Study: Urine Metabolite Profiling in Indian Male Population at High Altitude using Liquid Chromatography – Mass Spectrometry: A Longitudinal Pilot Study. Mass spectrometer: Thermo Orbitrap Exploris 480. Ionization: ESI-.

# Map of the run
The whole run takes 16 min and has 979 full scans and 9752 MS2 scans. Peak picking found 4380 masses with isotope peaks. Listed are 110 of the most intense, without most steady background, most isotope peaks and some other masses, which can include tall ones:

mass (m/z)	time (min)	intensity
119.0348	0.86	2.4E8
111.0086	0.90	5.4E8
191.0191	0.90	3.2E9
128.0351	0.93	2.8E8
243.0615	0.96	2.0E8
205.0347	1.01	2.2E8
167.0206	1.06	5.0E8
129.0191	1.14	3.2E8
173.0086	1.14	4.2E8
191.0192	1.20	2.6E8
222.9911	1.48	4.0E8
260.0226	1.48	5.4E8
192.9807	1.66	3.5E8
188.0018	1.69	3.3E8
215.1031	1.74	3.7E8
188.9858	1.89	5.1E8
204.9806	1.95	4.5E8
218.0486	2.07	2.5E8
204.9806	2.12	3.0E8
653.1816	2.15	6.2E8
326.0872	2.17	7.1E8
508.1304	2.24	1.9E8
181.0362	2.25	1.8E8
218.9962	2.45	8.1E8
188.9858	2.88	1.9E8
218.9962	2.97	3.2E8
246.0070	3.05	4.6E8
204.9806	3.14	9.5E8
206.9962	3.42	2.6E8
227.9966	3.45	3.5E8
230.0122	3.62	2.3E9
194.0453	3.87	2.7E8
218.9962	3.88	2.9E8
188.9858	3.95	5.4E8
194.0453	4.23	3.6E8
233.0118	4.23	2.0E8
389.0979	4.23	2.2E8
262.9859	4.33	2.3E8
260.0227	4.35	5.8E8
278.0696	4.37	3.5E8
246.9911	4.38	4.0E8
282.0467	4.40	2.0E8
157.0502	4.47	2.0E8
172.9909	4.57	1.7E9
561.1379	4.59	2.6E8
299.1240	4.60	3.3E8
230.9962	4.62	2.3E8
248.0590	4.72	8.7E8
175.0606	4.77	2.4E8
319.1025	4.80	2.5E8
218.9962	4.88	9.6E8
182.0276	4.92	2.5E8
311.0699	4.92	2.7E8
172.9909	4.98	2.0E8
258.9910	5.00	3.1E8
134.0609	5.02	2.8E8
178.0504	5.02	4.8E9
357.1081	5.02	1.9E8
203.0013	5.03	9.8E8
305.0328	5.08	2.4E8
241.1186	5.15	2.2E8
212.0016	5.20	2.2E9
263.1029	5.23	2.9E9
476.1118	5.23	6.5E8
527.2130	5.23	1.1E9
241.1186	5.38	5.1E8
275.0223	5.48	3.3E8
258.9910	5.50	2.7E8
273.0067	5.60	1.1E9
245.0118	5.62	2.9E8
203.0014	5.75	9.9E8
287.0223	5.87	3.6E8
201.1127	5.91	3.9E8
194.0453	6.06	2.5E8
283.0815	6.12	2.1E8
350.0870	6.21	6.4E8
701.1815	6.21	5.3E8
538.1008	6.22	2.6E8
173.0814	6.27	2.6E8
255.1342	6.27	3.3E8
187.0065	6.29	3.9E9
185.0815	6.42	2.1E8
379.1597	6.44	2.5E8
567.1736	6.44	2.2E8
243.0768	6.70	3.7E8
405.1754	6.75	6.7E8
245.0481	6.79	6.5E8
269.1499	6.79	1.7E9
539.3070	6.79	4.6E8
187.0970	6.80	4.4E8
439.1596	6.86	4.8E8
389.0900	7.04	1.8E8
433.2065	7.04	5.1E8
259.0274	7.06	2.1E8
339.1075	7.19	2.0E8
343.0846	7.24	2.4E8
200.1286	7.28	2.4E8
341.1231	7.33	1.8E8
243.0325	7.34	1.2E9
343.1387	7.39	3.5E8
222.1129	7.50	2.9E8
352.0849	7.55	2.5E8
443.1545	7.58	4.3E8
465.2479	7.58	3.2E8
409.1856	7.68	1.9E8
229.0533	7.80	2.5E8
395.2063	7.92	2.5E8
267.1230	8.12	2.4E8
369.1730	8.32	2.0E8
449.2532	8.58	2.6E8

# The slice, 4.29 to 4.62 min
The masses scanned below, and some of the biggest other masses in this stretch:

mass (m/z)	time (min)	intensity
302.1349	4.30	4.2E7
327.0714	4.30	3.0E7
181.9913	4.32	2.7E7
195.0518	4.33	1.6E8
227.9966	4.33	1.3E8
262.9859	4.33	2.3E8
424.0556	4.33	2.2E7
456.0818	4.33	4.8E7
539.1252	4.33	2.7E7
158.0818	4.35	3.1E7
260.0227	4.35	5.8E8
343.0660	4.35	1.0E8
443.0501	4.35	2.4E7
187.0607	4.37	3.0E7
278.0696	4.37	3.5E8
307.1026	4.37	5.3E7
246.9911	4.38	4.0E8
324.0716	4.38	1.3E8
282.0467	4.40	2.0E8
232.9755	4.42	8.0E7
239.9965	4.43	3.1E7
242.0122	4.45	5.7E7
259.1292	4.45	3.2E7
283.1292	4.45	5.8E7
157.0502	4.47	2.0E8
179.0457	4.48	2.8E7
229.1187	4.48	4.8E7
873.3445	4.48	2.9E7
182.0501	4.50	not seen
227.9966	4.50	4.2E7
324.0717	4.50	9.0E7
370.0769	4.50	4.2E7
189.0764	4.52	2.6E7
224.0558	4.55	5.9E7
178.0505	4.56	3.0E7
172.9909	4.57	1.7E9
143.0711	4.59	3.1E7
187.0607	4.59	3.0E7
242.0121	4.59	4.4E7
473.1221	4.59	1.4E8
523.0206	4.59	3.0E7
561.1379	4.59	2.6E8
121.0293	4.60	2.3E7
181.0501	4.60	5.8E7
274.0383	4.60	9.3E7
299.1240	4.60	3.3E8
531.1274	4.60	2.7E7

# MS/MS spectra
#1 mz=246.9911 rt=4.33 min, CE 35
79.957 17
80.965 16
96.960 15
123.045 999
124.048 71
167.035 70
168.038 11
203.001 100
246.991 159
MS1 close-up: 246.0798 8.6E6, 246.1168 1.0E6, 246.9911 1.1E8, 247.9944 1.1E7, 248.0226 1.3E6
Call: Ion C8H7O7S-, likely [M-H]- of C8H8O7S; structure open. Estimated probability 1.00. Likely class: Organic sulfuric acids and derivatives.
Fragment ions:
  m/z 123.045 C7H7O2- (CO5S lost)
  m/z 167.035 C8H7O4- (SO3 lost)
  m/z 203.001 C7H7O5S- (CO2 lost)
  m/z 246.991 C8H7O7S- (precursor)
Ranked candidates for C8H8O7S [M-H]-:
  2-[4-hydroxy-3-(sulfooxy)phenyl]acetic acid, O=C(O)Cc1ccc(O)c(OS(=O)(=O)O)c1 0.13
  Sulfonyloxydihydroxyphenylacetic acid, O=C(O)Cc1ccc(OS(=O)(=O)O)c(O)c1 0.09
  not listed 0.78

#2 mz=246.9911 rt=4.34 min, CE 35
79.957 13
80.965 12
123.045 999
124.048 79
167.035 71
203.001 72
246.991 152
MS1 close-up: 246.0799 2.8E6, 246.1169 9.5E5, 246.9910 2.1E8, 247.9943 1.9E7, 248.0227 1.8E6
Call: Ion C8H7O7S-, likely [M-H]- of C8H8O7S; structure open. Estimated probability 1.00. Likely class: Organic sulfuric acids and derivatives.
Fragment ions:
  m/z 123.045 C7H7O2- (CO5S lost)
  m/z 167.035 C8H7O4- (SO3 lost)
  m/z 203.001 C7H7O5S- (CO2 lost)
  m/z 246.991 C8H7O7S- (precursor)
Ranked candidates for C8H8O7S [M-H]-:
  2-[4-hydroxy-3-(sulfooxy)phenyl]acetic acid, O=C(O)Cc1ccc(O)c(OS(=O)(=O)O)c1 0.13
  Sulfonyloxydihydroxyphenylacetic acid, O=C(O)Cc1ccc(OS(=O)(=O)O)c(O)c1 0.09
  not listed 0.78

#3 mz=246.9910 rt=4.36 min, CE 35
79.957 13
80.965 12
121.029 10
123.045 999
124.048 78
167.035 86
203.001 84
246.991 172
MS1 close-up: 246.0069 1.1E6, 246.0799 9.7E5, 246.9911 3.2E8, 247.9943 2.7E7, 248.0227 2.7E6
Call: Ion C8H7O7S-, likely [M-H]- of C8H8O7S; structure open. Estimated probability 1.00. Likely class: Organic sulfuric acids and derivatives.
Fragment ions:
  m/z 123.045 C7H7O2- (CO5S lost)
  m/z 167.035 C8H7O4- (SO3 lost)
  m/z 203.001 C7H7O5S- (CO2 lost)
  m/z 246.991 C8H7O7S- (precursor)
Ranked candidates for C8H8O7S [M-H]-:
  2-[4-hydroxy-3-(sulfooxy)phenyl]acetic acid, O=C(O)Cc1ccc(O)c(OS(=O)(=O)O)c1 0.13
  Sulfonyloxydihydroxyphenylacetic acid, O=C(O)Cc1ccc(OS(=O)(=O)O)c(O)c1 0.09
  not listed 0.78

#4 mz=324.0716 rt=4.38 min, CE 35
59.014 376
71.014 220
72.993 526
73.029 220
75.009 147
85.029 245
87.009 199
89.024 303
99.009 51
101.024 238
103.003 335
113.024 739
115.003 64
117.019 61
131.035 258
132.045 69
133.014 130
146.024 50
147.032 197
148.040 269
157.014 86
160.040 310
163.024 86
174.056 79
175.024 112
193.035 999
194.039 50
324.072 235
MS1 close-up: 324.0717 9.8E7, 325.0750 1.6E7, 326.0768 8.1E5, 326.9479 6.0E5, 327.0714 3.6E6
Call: Ion C14H14NO8-, likely [M-H]- of C14H15NO8; structure open. Estimated probability 1.00.
Fragment ions:
  m/z 59.014 C2H3O2-
  m/z 71.014 C3H3O2-
  m/z 72.993 C2HO3-
  m/z 73.029 C3H5O2-
  m/z 75.009 C2H3O3-
  m/z 85.029 C4H5O2-
  m/z 87.009 C3H3O3-
  m/z 89.024 C3H5O3-
  m/z 99.009 C4H3O3-
  m/z 101.024 C4H5O3-
  m/z 103.003 C3H3O4-
  m/z 113.024 C5H5O3-
  m/z 115.003 C4H3O4-
  m/z 117.019 C4H5O4-
  m/z 131.035 C5H7O4- (C9H7NO4 lost)
  m/z 132.045 C8H6NO- (C6H8O7 lost)
  m/z 133.014 C4H5O5- (C10H9NO3 lost)
  m/z 147.032 C8H5NO2-•
  m/z 148.040 C8H6NO2- (C6H8O6 lost)
  m/z 157.014 C6H5O5- (C8H9NO3 lost)
  m/z 160.040 C9H6NO2- (C5H8O6 lost)
  m/z 163.024 C5H7O6- (C9H7NO2 lost)
  m/z 174.056 C10H8NO2- (C4H6O6 lost)
  m/z 175.024 C6H7O6- (C8H7NO2 lost)
  m/z 193.035 C6H9O7- (C8H5NO lost)
  m/z 324.072 C14H14NO8- (precursor)

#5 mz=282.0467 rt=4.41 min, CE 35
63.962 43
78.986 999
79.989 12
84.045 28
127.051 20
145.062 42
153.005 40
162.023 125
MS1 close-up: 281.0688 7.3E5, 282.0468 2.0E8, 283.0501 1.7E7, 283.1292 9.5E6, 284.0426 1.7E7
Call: Ion C9H16NO5S2-, likely [M-H]- of C9H17NO5S2; structure open. Estimated probability 0.99. Likely class: Carboxylic acids and derivatives.
Fragment ions:
  m/z 78.986 CH3O2S-
  m/z 153.005 C4H9O2S2- (C5H7NO3 lost)
  m/z 162.023 C5H8NO3S- (C4H8O2S lost)
Ranked candidates for C9H17NO5S2 [M-H]-:
  CC(=O)NC(CSCCCS(C)(=O)=O)C(=O)O (in silico) 0.21
  not listed 0.79

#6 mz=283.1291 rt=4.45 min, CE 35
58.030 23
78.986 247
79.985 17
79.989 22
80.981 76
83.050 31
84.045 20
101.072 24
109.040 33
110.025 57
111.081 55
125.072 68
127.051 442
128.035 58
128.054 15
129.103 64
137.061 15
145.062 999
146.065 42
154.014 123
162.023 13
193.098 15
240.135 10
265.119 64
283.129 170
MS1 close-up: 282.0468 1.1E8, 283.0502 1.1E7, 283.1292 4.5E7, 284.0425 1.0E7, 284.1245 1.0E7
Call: Ion C13H19N2O5-, likely [M-H]- of C13H20N2O5; structure open. Estimated probability 0.99. Likely class: Carboxylic acids and derivatives.
Fragment ions:
  m/z 110.025 C5H4NO2- (C8H15NO3 lost)
  m/z 111.081 C7H11O- (C6H8N2O4 lost)
  m/z 125.072 C6H9N2O- (C7H10O4 lost)
  m/z 127.051 C5H7N2O2- (C8H12O3 lost)
  m/z 128.035 C5H6NO3- (C8H13NO2 lost)
  m/z 129.103 C6H13N2O- (C7H6O4 lost)
  m/z 145.062 C5H9N2O3- (C8H10O2 lost)
  m/z 154.014 C6H4NO4- (C7H15NO lost)
  m/z 265.119 C13H17N2O4- (H2O lost)
  m/z 283.129 C13H19N2O5- (precursor)

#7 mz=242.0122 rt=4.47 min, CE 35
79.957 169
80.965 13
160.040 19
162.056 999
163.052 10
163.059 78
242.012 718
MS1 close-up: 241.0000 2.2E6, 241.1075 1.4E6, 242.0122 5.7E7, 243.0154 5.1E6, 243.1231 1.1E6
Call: Ion C9H8NO5S-, likely [M-H]- of C9H9NO5S; structure open. Estimated probability 1.00. Likely class: Organic sulfuric acids and derivatives.
Fragment ions:
  m/z 162.056 C9H8NO2- (SO3 lost)
  m/z 242.012 C9H8NO5S- (precursor)

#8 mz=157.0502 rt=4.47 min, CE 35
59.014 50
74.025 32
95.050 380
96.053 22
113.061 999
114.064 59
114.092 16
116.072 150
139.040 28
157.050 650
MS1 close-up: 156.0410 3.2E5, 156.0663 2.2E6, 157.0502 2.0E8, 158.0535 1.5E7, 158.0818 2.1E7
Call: Ion C7H9O4-, likely [M-H]- of C7H10O4; structure open. Estimated probability 0.99.
Fragment ions:
  m/z 59.014 C2H3O2- (C5H6O2 lost)
  m/z 95.050 C6H7O- (CH2O3 lost)
  m/z 113.061 C6H9O2- (CO2 lost)
  m/z 157.050 C7H9O4- (precursor)
Ranked candidates for C7H10O4 [M-H]-:
  hept-2-enedioic acid, O=C(O)C=CCCCC(=O)O 0.19
  4-hydroxy-3-oxocyclohexane-1-carboxylic acid, O=C1CC(C(=O)O)CCC1O 0.04
  not listed 0.77

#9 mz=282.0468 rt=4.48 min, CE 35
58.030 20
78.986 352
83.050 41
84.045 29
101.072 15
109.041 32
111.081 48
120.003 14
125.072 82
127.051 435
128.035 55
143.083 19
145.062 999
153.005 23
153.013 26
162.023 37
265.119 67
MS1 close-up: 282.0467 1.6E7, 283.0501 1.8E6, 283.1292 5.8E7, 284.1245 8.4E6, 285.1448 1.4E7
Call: Ion formula C9H16NO5S2-; adduct and structure open. A better scan would help confirm this. Much of the strong signal is not assigned to this ion.

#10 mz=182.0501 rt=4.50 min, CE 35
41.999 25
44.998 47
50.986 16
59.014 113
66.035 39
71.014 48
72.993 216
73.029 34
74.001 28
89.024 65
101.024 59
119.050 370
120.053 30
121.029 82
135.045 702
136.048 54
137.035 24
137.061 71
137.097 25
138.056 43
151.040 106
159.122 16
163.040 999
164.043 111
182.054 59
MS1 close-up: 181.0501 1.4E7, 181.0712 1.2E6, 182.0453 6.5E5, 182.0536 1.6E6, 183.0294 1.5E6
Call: By mass alone: 89.024 C3H5O3-, 59.014 C2H3O2-.

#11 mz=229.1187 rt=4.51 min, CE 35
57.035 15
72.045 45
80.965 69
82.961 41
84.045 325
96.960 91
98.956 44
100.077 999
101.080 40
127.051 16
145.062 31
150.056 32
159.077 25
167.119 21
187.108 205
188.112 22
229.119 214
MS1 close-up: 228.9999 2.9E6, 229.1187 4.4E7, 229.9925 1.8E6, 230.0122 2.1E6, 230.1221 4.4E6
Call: Ion C10H17N2O4-, likely [M-H]- of C10H18N2O4; structure open. Estimated probability 0.98. Likely class: Carboxylic acids and derivatives.
Fragment ions:
  m/z 72.045 C3H6NO- (C7H11NO3 lost)
  m/z 84.045 C4H6NO- (C6H11NO3 lost)
  m/z 100.077 C5H10NO- (C5H7NO3 lost)
  m/z 187.108 C8H15N2O3- (C2H2O lost)
  m/z 229.119 C10H17N2O4- (precursor)

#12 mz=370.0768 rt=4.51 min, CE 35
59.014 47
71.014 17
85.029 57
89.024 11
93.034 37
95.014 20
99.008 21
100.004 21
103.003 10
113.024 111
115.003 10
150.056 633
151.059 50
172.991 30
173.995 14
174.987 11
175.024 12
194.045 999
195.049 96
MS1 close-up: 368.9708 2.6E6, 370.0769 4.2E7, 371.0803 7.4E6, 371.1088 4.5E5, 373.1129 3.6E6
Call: Ion formula C15H16NO10-; adduct and structure open. Estimated probability 1.00. Likely class: Carboxylic acids and derivatives.
Fragment ions:
  m/z 59.014 C2H3O2-
  m/z 85.029 C4H5O2-
  m/z 113.024 C5H5O3-
  m/z 150.056 C8H8NO2-
  m/z 194.045 C9H8NO4- (C6H8O6 lost)

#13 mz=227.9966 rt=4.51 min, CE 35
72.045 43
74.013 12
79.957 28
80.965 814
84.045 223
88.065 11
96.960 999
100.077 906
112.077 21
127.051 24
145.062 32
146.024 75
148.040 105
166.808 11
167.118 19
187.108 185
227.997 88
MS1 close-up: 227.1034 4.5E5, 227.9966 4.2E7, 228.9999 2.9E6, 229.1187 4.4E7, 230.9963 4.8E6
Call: [M-H]- of C8H7NO5S; best candidate, uncertain: 3-hydroxyindolin-2-one sulfate, O=S(=O)(O)OC1C(O)=Nc2ccccc21. Estimated probability 0.54.
Fragment ions:
  m/z 80.965 HO3S- (C8H5NO2 lost)
  m/z 96.960 HO4S- (C8H5NO lost)
  m/z 148.040 C8H6NO2- (SO3 lost)
  m/z 227.997 C8H6NO5S- (precursor)
Ranked candidates for C8H7NO5S [M-H]-:
  3-hydroxyindolin-2-one sulfate, O=S(=O)(O)OC1C(O)=Nc2ccccc21 0.54
  1H-indol-3-yloxy hydrogen sulfate, O=S(=O)(O)OOc1c[nH]c2ccccc12 0.03
  not listed 0.43

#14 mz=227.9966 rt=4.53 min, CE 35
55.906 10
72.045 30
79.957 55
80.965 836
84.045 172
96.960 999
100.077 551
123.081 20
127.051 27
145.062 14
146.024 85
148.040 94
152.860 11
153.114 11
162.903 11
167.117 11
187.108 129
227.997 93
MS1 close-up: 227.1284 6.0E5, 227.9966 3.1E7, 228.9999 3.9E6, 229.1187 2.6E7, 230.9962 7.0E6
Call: [M-H]- of C8H7NO5S; best candidate, uncertain: 3-hydroxyindolin-2-one sulfate, O=S(=O)(O)OC1C(O)=Nc2ccccc21. Estimated probability 0.55.
Fragment ions:
  m/z 80.965 HO3S- (C8H5NO2 lost)
  m/z 96.960 HO4S- (C8H5NO lost)
  m/z 148.040 C8H6NO2- (SO3 lost)
  m/z 227.997 C8H6NO5S- (precursor)
Ranked candidates for C8H7NO5S [M-H]-:
  3-hydroxyindolin-2-one sulfate, O=S(=O)(O)OC1C(O)=Nc2ccccc21 0.55
  1H-indol-3-yloxy hydrogen sulfate, O=S(=O)(O)OOc1c[nH]c2ccccc12 0.03
  not listed 0.42

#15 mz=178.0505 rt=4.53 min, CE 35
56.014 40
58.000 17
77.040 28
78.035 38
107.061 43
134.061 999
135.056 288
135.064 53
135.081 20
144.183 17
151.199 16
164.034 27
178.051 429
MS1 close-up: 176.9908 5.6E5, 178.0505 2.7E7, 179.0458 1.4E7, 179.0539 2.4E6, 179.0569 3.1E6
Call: Ion C9H8NO3-, likely [M-H]- of C9H9NO3; structure open. A better scan would help confirm this. Estimated probability 0.92.
Fragment ions:
  m/z 56.014 C2H2NO- (C7H6O2 lost)
  m/z 134.061 C8H8NO- (CO2 lost)
  m/z 178.051 C9H8NO3- (precursor)
Ranked candidates for C9H9NO3 [M-H]-:
  Hippuric acid, O=C(O)CNC(=O)c1ccccc1 0.30
  [CH-]=[NH+]C1=CC2OC2(C=CC(=O)O)C1 0.07
  O=C(O)CCC(=O)c1cccnc1 0.04
  not listed 0.59

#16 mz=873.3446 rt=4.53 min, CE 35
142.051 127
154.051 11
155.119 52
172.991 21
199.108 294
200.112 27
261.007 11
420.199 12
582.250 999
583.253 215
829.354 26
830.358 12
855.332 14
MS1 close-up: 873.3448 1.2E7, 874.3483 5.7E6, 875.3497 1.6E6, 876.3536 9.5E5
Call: By mass alone: 155.119 C8H15N2O-, 142.051 C6H8NO3-.

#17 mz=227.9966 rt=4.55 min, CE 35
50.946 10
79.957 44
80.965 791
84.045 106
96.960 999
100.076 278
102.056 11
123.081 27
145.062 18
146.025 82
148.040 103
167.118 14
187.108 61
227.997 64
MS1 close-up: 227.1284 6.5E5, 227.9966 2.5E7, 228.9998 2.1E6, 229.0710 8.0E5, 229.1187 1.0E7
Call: [M-H]- of C8H7NO5S; best candidate, uncertain: 3-hydroxyindolin-2-one sulfate, O=S(=O)(O)OC1C(O)=Nc2ccccc21. Estimated probability 0.56.
Fragment ions:
  m/z 80.965 HO3S- (C8H5NO2 lost)
  m/z 96.960 HO4S- (C8H5NO lost)
  m/z 148.040 C8H6NO2- (SO3 lost)
  m/z 227.997 C8H6NO5S- (precursor)
Ranked candidates for C8H7NO5S [M-H]-:
  3-hydroxyindolin-2-one sulfate, O=S(=O)(O)OC1C(O)=Nc2ccccc21 0.56
  1H-indol-3-yloxy hydrogen sulfate, O=S(=O)(O)OOc1c[nH]c2ccccc12 0.03
  not listed 0.41

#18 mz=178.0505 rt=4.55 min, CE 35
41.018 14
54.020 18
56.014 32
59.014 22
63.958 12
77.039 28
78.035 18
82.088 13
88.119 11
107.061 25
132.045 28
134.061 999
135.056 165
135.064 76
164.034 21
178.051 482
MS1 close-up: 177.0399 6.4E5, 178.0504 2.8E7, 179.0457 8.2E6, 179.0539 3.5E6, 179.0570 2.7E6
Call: [M-H]- of C9H9NO3; best candidate, uncertain: Hippuric acid, O=C(O)CNC(=O)c1ccccc1. Estimated probability 0.68.
Fragment ions:
  m/z 134.061 C8H8NO- (CO2 lost)
  m/z 178.051 C9H8NO3- (precursor)
Ranked candidates for C9H9NO3 [M-H]-:
  Hippuric acid, O=C(O)CNC(=O)c1ccccc1 0.68
  not listed 0.32

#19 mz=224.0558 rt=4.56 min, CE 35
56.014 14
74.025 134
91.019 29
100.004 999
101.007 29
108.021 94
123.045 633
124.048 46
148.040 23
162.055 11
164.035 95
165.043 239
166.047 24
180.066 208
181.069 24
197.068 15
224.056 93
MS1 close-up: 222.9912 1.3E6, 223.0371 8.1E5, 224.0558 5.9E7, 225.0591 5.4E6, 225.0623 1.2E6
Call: Ion formula C10H10NO5-; adduct and structure open. Estimated probability 1.00. Likely class: Carboxylic acids and derivatives.
Fragment ions:
  m/z 74.025 C2H4NO2- (C8H6O3 lost)
  m/z 100.004 C3H2NO3- (C7H8O2 lost)
  m/z 123.045 C7H7O2- (C3H3NO3 lost)
  m/z 164.035 C8H6NO3- (C2H4O2 lost)
  m/z 165.043 C8H7NO3-•
  m/z 180.066 C9H10NO3- (CO2 lost)
  m/z 224.056 C10H10NO5- (precursor)

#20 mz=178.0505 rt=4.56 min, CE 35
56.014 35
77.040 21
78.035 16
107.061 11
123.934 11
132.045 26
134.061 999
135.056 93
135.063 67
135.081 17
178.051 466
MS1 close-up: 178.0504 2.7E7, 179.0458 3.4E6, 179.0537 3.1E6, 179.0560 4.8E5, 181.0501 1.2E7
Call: [M-H]- of C9H9NO3; best candidate, uncertain: Hippuric acid, O=C(O)CNC(=O)c1ccccc1. Estimated probability 0.69.
Fragment ions:
  m/z 134.061 C8H8NO- (CO2 lost)
  m/z 178.051 C9H8NO3- (precursor)
Ranked candidates for C9H9NO3 [M-H]-:
  Hippuric acid, O=C(O)CNC(=O)c1ccccc1 0.69
  not listed 0.31

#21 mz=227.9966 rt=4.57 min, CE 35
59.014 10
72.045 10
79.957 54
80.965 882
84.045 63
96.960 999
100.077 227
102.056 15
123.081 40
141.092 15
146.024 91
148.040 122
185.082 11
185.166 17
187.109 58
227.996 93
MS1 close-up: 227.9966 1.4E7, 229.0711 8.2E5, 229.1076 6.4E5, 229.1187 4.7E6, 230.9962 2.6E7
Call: [M-H]- of C8H7NO5S; best candidate, uncertain: 3-hydroxyindolin-2-one sulfate, O=S(=O)(O)OC1C(O)=Nc2ccccc21. Estimated probability 0.56.
Fragment ions:
  m/z 80.965 HO3S- (C8H5NO2 lost)
  m/z 96.960 HO4S- (C8H5NO lost)
  m/z 148.040 C8H6NO2- (SO3 lost)
  m/z 227.996 C8H6NO5S- (precursor)
Ranked candidates for C8H7NO5S [M-H]-:
  3-hydroxyindolin-2-one sulfate, O=S(=O)(O)OC1C(O)=Nc2ccccc21 0.56
  1H-indol-3-yloxy hydrogen sulfate, O=S(=O)(O)OOc1c[nH]c2ccccc12 0.03
  not listed 0.41

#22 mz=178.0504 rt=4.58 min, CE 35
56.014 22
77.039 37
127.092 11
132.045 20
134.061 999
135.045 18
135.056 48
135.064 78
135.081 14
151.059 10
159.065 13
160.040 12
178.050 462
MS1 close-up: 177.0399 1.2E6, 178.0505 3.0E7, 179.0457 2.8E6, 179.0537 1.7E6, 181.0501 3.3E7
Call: [M-H]- of C9H9NO3; best candidate, uncertain: Hippuric acid, O=C(O)CNC(=O)c1ccccc1. Estimated probability 0.69.
Fragment ions:
  m/z 134.061 C8H8NO- (CO2 lost)
  m/z 178.050 C9H8NO3- (precursor)
Ranked candidates for C9H9NO3 [M-H]-:
  Hippuric acid, O=C(O)CNC(=O)c1ccccc1 0.69
  not listed 0.31

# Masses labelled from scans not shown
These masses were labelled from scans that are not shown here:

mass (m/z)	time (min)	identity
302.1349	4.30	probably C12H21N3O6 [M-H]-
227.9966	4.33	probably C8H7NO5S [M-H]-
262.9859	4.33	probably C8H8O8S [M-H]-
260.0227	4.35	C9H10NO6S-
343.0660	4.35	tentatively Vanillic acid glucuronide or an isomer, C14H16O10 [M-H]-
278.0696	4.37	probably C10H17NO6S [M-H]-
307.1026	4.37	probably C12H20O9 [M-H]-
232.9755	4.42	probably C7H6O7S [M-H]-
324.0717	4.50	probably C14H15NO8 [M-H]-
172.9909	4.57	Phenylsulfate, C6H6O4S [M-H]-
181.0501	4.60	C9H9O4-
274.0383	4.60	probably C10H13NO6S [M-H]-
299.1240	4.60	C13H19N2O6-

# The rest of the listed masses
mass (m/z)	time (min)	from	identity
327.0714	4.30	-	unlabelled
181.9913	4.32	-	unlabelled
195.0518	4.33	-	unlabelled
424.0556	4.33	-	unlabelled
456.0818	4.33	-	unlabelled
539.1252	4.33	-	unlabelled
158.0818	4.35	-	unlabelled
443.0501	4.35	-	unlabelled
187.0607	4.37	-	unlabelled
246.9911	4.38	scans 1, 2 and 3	probably C8H8O7S [M-H]-
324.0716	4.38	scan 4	probably C14H15NO8 [M-H]-
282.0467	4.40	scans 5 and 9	probably C9H17NO5S2 [M-H]-
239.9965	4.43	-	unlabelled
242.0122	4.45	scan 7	probably C9H9NO5S [M-H]-
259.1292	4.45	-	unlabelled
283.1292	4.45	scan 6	probably C13H20N2O5 [M-H]-
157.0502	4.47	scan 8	probably C7H10O4 [M-H]-
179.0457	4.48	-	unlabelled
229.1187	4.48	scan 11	probably C10H18N2O4 [M-H]-
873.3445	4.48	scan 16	unlabelled
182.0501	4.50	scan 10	unlabelled
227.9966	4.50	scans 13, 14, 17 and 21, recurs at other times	tentatively 3-hydroxyindolin-2-one sulfate, C8H7NO5S [M-H]- (perhaps background, or a peak's tail)
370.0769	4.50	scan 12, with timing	probably [M+HCOO]- of the molecule that gives 324.0717 (C14H15NO8)
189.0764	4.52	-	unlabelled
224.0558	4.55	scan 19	C10H10NO5-
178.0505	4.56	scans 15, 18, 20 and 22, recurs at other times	tentatively Hippuric acid, C9H9NO3 [M-H]- (perhaps background, or a peak's tail)
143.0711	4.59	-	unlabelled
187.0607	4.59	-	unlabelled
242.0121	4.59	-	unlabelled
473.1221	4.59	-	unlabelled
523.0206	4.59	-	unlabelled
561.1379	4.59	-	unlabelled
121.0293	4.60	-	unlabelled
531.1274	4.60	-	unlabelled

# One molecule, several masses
- At 4.50 min, 2 masses probably come from one molecule, C14H15NO8: 324.0717 [M-H]- and 370.0769 [M+HCOO]-.